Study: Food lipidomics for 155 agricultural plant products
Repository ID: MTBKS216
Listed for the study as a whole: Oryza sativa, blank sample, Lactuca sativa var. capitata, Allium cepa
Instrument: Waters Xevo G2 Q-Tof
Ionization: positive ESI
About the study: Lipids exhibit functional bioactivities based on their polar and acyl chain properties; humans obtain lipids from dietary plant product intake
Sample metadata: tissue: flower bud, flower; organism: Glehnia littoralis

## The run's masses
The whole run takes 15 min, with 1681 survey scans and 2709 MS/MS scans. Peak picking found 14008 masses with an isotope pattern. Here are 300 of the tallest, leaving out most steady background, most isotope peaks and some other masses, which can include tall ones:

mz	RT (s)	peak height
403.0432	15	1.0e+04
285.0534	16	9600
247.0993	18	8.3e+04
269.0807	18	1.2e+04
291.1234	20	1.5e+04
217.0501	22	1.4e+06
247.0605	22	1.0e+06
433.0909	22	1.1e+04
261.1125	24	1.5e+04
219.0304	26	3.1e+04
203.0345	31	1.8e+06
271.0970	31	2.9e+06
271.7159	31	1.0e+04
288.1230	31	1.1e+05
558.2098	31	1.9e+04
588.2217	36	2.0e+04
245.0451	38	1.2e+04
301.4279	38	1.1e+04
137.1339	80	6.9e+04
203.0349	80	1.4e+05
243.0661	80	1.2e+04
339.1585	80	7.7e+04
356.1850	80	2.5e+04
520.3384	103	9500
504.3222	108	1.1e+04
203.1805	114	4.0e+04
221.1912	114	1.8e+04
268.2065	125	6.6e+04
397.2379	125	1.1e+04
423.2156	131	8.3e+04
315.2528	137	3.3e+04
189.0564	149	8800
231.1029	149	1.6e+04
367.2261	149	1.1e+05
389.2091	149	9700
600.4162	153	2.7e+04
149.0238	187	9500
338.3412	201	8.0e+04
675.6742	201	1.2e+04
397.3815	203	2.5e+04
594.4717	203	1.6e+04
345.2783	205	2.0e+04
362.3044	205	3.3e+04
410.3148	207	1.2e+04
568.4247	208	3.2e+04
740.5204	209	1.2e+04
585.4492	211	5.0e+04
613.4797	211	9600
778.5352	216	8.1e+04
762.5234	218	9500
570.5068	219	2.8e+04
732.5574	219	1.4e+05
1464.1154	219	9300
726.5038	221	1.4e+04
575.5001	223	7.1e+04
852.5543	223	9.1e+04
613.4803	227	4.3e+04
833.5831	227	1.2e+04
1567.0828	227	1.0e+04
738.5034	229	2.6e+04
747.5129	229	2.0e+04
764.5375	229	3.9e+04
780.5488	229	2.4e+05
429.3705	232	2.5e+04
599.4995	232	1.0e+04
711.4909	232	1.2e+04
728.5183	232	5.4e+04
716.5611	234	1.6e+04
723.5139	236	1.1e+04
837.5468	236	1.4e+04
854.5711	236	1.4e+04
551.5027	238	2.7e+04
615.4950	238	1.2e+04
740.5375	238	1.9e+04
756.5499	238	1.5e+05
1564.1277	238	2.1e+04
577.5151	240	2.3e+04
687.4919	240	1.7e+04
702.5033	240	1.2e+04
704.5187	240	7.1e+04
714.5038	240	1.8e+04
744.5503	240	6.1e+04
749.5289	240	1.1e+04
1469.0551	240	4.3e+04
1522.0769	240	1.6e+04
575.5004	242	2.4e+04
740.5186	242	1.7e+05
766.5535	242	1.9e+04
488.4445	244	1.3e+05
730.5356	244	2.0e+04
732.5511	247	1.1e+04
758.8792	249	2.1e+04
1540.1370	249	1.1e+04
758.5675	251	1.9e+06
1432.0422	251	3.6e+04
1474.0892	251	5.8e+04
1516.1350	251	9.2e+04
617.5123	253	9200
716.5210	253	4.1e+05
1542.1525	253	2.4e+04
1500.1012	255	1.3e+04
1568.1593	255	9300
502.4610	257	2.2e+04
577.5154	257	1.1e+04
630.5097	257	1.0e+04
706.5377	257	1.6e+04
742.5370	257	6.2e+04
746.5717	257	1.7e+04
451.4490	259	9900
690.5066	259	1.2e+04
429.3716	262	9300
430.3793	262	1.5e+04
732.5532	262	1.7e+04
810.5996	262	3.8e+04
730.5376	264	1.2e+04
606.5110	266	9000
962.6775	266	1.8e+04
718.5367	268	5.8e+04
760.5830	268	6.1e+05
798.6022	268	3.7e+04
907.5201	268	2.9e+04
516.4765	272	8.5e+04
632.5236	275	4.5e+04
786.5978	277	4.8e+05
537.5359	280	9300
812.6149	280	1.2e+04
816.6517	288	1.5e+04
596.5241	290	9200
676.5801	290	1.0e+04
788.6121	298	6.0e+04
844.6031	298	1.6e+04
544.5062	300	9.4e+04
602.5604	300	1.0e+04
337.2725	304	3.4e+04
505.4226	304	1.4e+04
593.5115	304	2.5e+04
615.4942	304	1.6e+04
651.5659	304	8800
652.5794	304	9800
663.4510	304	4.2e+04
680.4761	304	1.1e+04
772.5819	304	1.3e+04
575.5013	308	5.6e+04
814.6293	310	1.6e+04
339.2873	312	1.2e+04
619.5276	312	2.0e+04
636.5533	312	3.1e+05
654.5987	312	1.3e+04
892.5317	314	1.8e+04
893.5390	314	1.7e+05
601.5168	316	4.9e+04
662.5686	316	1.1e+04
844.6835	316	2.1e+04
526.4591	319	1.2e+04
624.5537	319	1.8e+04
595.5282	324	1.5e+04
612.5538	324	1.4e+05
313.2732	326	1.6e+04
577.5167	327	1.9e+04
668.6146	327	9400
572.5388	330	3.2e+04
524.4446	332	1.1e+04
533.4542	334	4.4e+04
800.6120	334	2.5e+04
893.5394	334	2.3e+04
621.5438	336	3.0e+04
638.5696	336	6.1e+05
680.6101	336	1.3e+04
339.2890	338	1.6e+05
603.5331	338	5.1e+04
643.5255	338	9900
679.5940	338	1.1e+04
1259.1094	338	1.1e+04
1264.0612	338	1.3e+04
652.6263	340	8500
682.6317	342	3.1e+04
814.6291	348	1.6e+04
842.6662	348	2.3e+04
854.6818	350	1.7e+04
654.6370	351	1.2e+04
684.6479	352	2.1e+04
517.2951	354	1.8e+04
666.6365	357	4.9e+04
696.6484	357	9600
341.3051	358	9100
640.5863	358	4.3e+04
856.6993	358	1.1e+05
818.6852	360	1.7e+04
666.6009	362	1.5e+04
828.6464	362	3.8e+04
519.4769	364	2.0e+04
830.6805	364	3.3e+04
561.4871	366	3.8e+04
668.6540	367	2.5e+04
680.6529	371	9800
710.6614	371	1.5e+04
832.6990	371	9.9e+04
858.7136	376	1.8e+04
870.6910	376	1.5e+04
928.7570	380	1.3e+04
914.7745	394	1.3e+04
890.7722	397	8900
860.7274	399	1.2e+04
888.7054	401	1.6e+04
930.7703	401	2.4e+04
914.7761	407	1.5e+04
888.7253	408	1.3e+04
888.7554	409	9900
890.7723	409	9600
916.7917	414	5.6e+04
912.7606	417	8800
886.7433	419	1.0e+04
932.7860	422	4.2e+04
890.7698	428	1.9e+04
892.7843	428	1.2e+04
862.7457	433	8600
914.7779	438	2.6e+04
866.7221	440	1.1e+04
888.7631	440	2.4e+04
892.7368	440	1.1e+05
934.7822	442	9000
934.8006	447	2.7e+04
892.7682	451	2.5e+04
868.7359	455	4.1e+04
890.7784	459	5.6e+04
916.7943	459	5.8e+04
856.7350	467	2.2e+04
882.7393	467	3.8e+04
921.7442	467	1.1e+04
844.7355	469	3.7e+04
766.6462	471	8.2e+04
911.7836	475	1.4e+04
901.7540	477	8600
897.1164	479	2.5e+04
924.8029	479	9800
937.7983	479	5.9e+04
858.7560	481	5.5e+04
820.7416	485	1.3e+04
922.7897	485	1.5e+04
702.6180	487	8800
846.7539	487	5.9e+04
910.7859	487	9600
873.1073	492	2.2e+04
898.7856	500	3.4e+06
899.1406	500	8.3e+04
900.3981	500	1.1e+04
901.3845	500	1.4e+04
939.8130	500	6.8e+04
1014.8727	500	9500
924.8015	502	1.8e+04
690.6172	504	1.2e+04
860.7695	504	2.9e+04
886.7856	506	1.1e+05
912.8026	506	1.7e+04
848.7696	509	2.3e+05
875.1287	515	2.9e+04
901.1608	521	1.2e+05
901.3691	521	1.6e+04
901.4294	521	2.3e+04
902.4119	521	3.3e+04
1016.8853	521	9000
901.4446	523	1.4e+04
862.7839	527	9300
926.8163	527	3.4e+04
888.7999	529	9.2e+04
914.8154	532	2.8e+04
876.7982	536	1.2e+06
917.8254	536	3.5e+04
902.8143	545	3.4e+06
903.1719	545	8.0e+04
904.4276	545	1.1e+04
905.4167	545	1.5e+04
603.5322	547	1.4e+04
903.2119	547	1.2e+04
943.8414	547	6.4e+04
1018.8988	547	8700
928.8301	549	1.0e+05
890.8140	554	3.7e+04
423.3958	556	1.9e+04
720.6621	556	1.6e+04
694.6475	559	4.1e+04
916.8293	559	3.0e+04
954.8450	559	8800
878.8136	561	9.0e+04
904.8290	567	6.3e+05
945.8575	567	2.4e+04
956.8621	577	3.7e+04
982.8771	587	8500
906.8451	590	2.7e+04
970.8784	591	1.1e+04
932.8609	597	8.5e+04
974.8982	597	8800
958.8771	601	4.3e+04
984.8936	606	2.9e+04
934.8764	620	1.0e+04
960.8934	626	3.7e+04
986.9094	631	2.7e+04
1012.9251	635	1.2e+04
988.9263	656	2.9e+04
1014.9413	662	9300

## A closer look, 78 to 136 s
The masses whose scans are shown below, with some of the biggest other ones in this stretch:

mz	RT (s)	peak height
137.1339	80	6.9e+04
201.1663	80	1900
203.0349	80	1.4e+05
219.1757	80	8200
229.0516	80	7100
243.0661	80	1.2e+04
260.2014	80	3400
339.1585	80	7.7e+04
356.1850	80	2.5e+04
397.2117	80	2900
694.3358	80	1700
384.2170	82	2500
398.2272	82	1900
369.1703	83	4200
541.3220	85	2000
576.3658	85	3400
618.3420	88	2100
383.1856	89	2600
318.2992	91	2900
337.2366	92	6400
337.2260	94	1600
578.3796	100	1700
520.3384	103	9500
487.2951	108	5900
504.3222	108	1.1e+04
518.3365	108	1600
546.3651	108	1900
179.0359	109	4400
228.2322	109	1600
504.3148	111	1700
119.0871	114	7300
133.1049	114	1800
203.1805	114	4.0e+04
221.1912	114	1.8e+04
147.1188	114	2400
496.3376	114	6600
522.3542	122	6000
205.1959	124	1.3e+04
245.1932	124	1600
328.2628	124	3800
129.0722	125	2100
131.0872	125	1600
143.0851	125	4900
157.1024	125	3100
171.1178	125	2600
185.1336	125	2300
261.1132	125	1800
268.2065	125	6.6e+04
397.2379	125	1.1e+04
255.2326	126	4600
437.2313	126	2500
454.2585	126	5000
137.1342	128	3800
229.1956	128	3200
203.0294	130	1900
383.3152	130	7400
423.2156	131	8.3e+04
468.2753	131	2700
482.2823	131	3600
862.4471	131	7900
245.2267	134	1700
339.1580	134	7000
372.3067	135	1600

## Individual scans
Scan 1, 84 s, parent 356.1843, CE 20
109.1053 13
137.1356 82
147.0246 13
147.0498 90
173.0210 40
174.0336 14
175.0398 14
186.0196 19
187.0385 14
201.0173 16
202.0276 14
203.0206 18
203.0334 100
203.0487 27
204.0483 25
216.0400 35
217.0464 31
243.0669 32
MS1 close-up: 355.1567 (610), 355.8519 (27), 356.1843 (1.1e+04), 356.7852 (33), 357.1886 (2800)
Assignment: Ion formula C21H26NO4+; adduct and structure open. Some main peaks are unassigned, so the spectrum may be mixed.

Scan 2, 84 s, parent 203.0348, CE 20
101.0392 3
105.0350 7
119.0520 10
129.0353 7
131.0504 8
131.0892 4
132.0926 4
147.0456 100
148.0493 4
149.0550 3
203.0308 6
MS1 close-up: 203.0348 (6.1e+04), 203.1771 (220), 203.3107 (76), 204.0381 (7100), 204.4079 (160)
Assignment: Ion formula C11H7O4+; adduct and structure open. (p = 1.00). Likely class: Coumarins and derivatives. Possibly formed in the source.
Fragment ions: m/z 105.0350 C7H5O+ (loss of C4H2O3) | m/z 129.0353 C9H5O+ (loss of C2H2O3) | m/z 131.0504 C9H7O+ (loss of C2O3) | m/z 147.0456 C9H7O2+ (loss of C2O2)

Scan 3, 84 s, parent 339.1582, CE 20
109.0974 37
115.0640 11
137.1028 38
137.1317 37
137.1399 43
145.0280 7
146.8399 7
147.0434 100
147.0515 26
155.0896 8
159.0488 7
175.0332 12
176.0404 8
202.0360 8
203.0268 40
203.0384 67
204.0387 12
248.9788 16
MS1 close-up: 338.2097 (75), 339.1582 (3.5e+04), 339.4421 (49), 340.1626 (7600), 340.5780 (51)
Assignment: Elutes with scan 1, and together they fit one molecule, C21H22O4, as [M+NH4]+ there and [M+H]+ here. Tentatively Bergamottin, CC(C)=CCCC(C)=CCOc1c2ccoc2cc2oc(=O)ccc12 or a related isomer (C21H22O4, [M+H]+). Some main peaks are unassigned, so the spectrum may be mixed.

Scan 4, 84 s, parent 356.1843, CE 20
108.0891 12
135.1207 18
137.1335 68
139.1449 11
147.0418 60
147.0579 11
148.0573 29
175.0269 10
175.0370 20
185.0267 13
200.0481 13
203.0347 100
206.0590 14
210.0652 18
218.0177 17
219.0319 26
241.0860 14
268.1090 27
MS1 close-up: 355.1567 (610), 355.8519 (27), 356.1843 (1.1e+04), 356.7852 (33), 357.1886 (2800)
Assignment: Comes out with scan 3, and the two masses fit one molecule, C21H22O4, as [M+H]+ there and [M+NH4]+ here. That would make the ion C21H26NO4+.
Fragment ions: m/z 137.1335 C10H17+ | m/z 203.0347 C11H7O4+ | m/z 241.0860 C15H13O3+
Chance of each structure for C21H22O4 [M+NH4]+: 0.33 Bergamottin, CC(C)=CCCC(C)=CCOc1c2ccoc2cc2oc(=O)ccc12 | 0.10 8-geranyloxypsoralen, CC(C)=CCCC(C)=CCOc1c2occc2cc2ccc(=O)oc12 | 0.57 not listed

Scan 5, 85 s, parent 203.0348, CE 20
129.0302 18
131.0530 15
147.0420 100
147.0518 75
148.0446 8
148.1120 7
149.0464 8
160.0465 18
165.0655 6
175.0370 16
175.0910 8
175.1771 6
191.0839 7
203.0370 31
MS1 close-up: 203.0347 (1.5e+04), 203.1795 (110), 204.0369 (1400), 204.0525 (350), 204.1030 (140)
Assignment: Ion formula C11H7O4+; adduct and structure open. Possibly formed in the source. Some main peaks are unassigned, so the spectrum may be mixed.

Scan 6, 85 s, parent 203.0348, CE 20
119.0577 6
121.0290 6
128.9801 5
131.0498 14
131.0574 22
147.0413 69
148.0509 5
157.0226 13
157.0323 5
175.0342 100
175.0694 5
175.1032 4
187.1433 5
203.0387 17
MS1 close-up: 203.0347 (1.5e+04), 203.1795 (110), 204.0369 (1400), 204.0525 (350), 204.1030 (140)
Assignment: Ion formula C11H7O4+; adduct and structure open. This scan alone may not settle the call. Some main peaks are unassigned, so the spectrum may be mixed.

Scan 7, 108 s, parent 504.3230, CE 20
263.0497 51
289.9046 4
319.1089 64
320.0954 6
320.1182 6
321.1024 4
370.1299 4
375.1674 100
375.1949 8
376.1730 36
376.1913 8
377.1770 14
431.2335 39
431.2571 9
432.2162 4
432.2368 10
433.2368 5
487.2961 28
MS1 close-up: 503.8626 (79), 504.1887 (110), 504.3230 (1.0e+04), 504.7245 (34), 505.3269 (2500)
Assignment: Best ion formula, uncertain: C29H47NO4P+.

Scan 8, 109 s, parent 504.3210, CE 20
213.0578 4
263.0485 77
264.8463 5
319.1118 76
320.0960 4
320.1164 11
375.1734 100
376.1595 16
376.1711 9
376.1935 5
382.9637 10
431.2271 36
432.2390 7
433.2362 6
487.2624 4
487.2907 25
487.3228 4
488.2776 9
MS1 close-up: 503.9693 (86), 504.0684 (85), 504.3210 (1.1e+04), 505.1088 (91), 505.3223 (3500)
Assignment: Best ion formula, uncertain: C29H47NO4P+. (p = 0.62).
Fragment ions: m/z 319.1118 C17H20O4P+ | m/z 375.1734 C21H28O4P+ | m/z 376.1711 C20H27NO4P+
Chance of each structure for C29H43O4P [M+NH4]+: 0.49 CC(C)(C)c1cc2c(c(C(C)(C)C)c1)OP(=O)(O)Oc1c(cc(C(C)(C)C)cc1C(C)(C)C)C2 | 0.51 not listed

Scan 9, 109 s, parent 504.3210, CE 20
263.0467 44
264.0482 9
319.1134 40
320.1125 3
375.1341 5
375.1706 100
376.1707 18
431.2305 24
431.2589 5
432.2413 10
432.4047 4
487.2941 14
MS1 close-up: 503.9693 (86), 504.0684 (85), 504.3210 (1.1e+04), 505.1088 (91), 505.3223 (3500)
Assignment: Best ion formula, uncertain: C29H47NO4P+. (p = 0.62).
Fragment ions: m/z 263.0467 C13H12O4P+ | m/z 319.1134 C17H20O4P+ | m/z 375.1706 C21H28O4P+ | m/z 376.1707 C20H27NO4P+
Chance of each structure for C29H43O4P [M+NH4]+: 0.49 CC(C)(C)c1cc2c(c(C(C)(C)C)c1)OP(=O)(O)Oc1c(cc(C(C)(C)C)cc1C(C)(C)C)C2 | 0.51 not listed

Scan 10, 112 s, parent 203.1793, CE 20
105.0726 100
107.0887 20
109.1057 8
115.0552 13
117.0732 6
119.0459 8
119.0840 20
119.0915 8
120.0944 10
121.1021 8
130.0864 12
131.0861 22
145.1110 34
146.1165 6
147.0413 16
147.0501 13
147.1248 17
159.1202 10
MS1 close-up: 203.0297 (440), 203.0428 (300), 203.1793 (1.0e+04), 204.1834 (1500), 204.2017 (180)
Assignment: Best ion formula, uncertain: C15H23+. This scan alone may not settle the call. Some main peaks are unassigned, so the spectrum may be mixed.

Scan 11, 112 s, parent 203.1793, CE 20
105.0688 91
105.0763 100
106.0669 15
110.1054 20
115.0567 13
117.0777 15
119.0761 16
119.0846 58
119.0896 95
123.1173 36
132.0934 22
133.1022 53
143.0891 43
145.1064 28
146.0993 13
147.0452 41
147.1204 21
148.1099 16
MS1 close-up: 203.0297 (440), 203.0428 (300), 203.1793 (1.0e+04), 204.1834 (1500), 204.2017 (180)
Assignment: Best ion formula, uncertain: C15H23+. Some main peaks are unassigned, so the spectrum may be mixed.

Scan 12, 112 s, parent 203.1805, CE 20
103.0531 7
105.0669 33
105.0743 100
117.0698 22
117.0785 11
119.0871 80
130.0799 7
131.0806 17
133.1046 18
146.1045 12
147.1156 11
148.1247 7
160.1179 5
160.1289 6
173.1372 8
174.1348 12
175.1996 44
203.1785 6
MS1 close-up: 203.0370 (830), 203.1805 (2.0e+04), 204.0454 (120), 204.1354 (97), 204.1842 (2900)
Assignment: Best ion formula, uncertain: C15H23+. This scan alone may not settle the call. Some main peaks are unassigned, so the spectrum may be mixed.

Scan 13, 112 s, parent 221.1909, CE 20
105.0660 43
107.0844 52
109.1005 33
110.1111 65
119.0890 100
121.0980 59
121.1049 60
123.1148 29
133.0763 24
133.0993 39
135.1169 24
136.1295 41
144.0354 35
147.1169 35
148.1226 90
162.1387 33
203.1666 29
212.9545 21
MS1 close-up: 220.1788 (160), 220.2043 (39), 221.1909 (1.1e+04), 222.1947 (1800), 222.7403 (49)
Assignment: Best ion formula, uncertain: C15H25O+. Another ion of the same compound would help confirm this. Some main peaks are unassigned, so the spectrum may be mixed.

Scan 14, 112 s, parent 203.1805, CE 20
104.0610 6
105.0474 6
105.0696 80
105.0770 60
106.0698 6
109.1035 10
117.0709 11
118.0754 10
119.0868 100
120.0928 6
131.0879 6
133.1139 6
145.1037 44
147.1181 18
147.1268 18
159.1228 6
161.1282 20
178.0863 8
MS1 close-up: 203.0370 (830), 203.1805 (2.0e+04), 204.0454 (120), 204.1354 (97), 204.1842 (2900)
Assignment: Best ion formula, uncertain: C15H23+. This scan alone may not settle the call. (p = 0.86).
Fragment ions: m/z 105.0696 C8H9+ (loss of C7H14) | m/z 117.0709 C9H9+ (loss of C6H14) | m/z 119.0868 C9H11+ (loss of C6H12) | m/z 147.1181 C11H15+ (loss of C4H8)

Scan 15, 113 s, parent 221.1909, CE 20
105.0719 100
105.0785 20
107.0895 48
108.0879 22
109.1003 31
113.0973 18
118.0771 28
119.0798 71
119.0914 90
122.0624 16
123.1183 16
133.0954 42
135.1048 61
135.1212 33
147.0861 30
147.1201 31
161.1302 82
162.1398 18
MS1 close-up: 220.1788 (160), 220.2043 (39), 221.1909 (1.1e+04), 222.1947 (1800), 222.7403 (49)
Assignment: Best ion formula, uncertain: C15H25O+. Another ion of the same compound would help confirm this. Some main peaks are unassigned, so the spectrum may be mixed.

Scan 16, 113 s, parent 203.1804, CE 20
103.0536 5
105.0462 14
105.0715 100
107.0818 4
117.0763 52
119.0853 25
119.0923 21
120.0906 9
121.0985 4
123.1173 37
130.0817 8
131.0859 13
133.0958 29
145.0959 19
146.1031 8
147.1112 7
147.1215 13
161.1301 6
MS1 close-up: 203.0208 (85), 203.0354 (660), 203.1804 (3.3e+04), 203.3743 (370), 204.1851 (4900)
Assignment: Best ion formula, uncertain: C15H23+. This scan alone may not settle the call. (p = 0.86).
Fragment ions: m/z 103.0536 C8H7+ | m/z 105.0715 C8H9+ (loss of C7H14) | m/z 119.0853 C9H11+ (loss of C6H12) | m/z 123.1173 C9H15+ (loss of C6H8) | m/z 131.0859 C10H11+ (loss of C5H12)

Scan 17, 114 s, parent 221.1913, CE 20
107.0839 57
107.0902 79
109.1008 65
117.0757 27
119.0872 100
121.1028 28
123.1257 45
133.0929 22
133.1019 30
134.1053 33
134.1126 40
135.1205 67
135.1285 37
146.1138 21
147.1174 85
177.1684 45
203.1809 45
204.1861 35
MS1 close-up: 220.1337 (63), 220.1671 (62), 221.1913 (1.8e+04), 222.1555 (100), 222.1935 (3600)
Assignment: Best ion formula, uncertain: C15H25O+. Some main peaks are unassigned, so the spectrum may be mixed.

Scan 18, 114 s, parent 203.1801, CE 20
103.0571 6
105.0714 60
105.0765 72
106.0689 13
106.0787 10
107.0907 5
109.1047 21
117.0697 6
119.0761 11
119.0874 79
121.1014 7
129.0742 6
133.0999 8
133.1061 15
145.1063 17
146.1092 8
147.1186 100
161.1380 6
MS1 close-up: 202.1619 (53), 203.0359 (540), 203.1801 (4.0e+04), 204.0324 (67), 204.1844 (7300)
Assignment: Best ion formula, uncertain: C15H23+. (p = 0.88).
Fragment ions: m/z 105.0714 C8H9+ (loss of C7H14) | m/z 117.0697 C9H9+ (loss of C6H14) | m/z 119.0874 C9H11+ (loss of C6H12) | m/z 121.1014 C9H13+ (loss of C6H10) | m/z 147.1186 C11H15+ (loss of C4H8)

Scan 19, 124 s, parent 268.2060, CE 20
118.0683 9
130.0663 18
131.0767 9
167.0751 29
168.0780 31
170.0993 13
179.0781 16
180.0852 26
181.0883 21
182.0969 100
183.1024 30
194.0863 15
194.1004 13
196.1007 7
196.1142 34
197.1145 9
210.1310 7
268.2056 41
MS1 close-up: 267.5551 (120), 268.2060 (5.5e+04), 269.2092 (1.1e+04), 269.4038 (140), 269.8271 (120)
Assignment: Best ion formula, uncertain: C19H26N+. This scan alone may not settle the call.

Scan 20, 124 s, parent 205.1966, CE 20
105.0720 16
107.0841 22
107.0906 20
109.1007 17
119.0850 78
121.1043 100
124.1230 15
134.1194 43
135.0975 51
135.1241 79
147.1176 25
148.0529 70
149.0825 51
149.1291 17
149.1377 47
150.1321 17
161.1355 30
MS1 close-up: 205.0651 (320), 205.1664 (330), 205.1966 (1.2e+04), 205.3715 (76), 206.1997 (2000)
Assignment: Ion formula C15H25+; adduct and structure open. This scan alone may not settle the call. Some main peaks are unassigned, so the spectrum may be mixed.

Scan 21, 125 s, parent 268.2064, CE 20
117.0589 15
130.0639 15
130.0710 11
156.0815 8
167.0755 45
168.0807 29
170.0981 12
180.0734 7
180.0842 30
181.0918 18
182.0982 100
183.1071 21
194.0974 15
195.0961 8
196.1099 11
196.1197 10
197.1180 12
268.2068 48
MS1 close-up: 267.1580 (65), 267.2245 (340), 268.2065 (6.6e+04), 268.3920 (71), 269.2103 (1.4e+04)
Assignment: Best ion formula, uncertain: C19H26N+. This scan alone may not settle the call.

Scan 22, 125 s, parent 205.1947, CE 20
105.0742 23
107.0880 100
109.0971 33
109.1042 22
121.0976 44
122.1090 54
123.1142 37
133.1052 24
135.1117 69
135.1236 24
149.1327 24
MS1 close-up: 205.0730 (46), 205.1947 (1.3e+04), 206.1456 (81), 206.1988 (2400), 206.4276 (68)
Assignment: Ion formula C15H25+; adduct and structure open. This scan alone may not settle the call. Some main peaks are unassigned, so the spectrum may be mixed.

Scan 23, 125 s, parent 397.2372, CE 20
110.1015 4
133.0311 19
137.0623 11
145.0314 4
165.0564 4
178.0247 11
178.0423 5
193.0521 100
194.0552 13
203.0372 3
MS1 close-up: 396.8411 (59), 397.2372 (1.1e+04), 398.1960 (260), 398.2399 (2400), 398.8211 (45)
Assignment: Likely formula C25H32O4 ([M+H]+, ion C25H33O4+). (p = 0.74).
Fragment ions: m/z 193.0521 C10H9O4+
Chance of each structure for C25H32O4 [M+H]+: 0.39 COc1cc2oc(=O)ccc2cc1OCC=C(C)CCC=C(C)CCC=C(C)C | 0.21 COc1cc2ccc(=O)oc2cc1OCC=C(C)CCC=C(C)CCC=C(C)C | 0.40 not listed

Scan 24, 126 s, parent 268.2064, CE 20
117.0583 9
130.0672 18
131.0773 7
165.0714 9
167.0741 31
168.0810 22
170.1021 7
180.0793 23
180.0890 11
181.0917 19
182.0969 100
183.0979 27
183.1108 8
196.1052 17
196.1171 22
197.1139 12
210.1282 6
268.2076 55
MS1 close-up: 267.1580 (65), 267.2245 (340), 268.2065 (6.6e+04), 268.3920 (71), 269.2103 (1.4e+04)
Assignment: Best ion formula, uncertain: C19H26N+. This scan alone may not settle the call.

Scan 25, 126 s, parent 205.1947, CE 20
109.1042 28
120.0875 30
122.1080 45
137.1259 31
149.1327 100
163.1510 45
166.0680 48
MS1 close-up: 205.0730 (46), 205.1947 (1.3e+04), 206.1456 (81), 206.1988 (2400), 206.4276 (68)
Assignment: Ion formula C15H25+; adduct and structure open. Some main peaks are unassigned, so the spectrum may be mixed.

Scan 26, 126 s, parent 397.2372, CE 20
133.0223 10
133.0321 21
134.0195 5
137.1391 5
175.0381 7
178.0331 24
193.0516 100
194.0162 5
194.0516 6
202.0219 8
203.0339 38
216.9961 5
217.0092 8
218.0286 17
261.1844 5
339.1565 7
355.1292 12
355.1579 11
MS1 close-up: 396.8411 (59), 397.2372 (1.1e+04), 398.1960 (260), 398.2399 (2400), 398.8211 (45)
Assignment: Best ion formula, uncertain: C25H33O4+. This scan alone may not settle the call. (p = 0.72).
Fragment ions: m/z 193.0516 C10H9O4+ | m/z 203.0339 C11H7O4+ | m/z 261.1844 C17H25O2+
Chance of each structure for C25H32O4 [M+H]+: 0.25 COc1cc2oc(=O)ccc2cc1OCC=C(C)CCC=C(C)CCC=C(C)C | 0.13 COc1cc2ccc(=O)oc2cc1OCC=C(C)CCC=C(C)CCC=C(C)C | 0.62 not listed

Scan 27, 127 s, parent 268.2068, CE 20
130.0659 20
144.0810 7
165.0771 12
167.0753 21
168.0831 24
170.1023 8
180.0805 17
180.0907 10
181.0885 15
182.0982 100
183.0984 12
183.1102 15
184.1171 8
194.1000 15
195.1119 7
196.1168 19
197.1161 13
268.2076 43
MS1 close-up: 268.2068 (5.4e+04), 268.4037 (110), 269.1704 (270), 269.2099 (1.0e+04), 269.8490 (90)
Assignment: Best ion formula, uncertain: C19H26N+. This scan alone may not settle the call. (p = 0.80).
Fragment ions: m/z 130.0659 C9H8N+ | m/z 144.0810 C10H10N+ | m/z 168.0831 C12H10N+ | m/z 182.0982 C13H12N+ (loss of C6H14) | m/z 268.2076 C19H26N+ (precursor)

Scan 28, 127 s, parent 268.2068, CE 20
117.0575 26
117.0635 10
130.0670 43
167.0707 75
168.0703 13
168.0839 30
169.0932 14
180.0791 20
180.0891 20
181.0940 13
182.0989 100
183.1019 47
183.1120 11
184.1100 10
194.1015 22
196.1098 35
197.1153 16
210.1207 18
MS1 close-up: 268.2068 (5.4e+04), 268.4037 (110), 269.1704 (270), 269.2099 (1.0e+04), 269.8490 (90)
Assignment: Best ion formula, uncertain: C19H26N+. This scan alone may not settle the call. Some main peaks are unassigned, so the spectrum may be mixed.

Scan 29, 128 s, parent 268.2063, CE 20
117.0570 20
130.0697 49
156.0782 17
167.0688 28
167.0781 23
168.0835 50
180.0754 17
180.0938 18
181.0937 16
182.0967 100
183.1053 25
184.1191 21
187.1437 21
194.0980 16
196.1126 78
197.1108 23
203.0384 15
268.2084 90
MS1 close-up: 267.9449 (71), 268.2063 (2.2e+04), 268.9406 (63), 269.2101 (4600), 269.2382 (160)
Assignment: Best ion formula, uncertain: C19H26N+. Some main peaks are unassigned, so the spectrum may be mixed.

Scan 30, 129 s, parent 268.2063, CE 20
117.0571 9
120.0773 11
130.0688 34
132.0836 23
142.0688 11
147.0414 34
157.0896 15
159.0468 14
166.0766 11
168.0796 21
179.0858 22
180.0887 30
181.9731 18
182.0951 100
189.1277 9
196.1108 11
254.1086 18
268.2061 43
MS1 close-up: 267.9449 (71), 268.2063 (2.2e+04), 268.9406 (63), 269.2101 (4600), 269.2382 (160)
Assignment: Best ion formula, uncertain: C19H26N+. This scan alone may not settle the call. Some main peaks are unassigned, so the spectrum may be mixed.

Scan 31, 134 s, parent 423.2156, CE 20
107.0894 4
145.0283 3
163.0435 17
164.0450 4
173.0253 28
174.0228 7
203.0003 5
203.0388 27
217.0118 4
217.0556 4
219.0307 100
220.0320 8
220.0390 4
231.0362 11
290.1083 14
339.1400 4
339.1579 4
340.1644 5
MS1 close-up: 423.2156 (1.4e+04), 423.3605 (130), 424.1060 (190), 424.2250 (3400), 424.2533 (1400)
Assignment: Formula candidates: C18H35N2O7S+, score 0.13. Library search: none.

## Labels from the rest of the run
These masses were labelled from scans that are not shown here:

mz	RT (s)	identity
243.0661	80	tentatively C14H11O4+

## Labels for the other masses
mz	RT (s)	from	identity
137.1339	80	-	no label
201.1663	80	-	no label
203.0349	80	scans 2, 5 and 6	C11H7O4+
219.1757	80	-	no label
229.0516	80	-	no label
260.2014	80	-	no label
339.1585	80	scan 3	tentatively Bergamottin or an isomer, C21H22O4 [M+H]+ (the spectrum may be mixed)
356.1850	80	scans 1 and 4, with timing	probably [M+NH4]+ of the molecule that gives 339.1585 (tentatively Bergamottin or an isomer)
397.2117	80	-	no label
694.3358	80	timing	probably [2M+NH4]+ of the molecule that gives 339.1585 (tentatively Bergamottin or an isomer)
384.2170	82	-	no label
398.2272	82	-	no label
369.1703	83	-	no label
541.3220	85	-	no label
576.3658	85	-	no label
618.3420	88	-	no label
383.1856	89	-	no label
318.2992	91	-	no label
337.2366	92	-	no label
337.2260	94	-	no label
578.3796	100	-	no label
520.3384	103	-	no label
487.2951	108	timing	probably an in-source fragment of the molecule that gives 504.3222 (tentatively C29H47NO4P+)
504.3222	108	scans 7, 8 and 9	tentatively C29H47NO4P+
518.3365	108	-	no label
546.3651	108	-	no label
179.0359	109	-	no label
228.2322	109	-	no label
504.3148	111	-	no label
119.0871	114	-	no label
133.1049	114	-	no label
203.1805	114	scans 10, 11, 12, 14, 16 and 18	tentatively C15H23+ (the spectrum may be mixed)
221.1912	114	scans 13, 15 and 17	tentatively C15H25O+ (the spectrum may be mixed)
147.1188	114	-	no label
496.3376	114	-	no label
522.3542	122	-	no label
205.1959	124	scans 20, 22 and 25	probably C15H25+ (the spectrum may be mixed)
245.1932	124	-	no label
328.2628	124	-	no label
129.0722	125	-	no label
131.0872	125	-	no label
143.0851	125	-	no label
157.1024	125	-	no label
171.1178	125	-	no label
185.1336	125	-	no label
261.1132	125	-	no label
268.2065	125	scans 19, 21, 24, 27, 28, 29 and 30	tentatively C19H26N+
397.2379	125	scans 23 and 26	probably C25H32O4 [M+H]+
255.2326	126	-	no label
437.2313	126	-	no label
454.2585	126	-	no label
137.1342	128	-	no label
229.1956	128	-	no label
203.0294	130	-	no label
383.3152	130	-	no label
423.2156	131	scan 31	no label
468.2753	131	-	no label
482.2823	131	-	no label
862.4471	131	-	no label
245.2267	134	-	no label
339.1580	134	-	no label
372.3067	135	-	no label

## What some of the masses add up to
- At 80 s, 3 masses probably come from one molecule, tentatively Bergamottin or an isomer (C21H22O4): 339.1585 [M+H]+, 356.1850 [M+NH4]+ and 694.3358 [2M+NH4]+.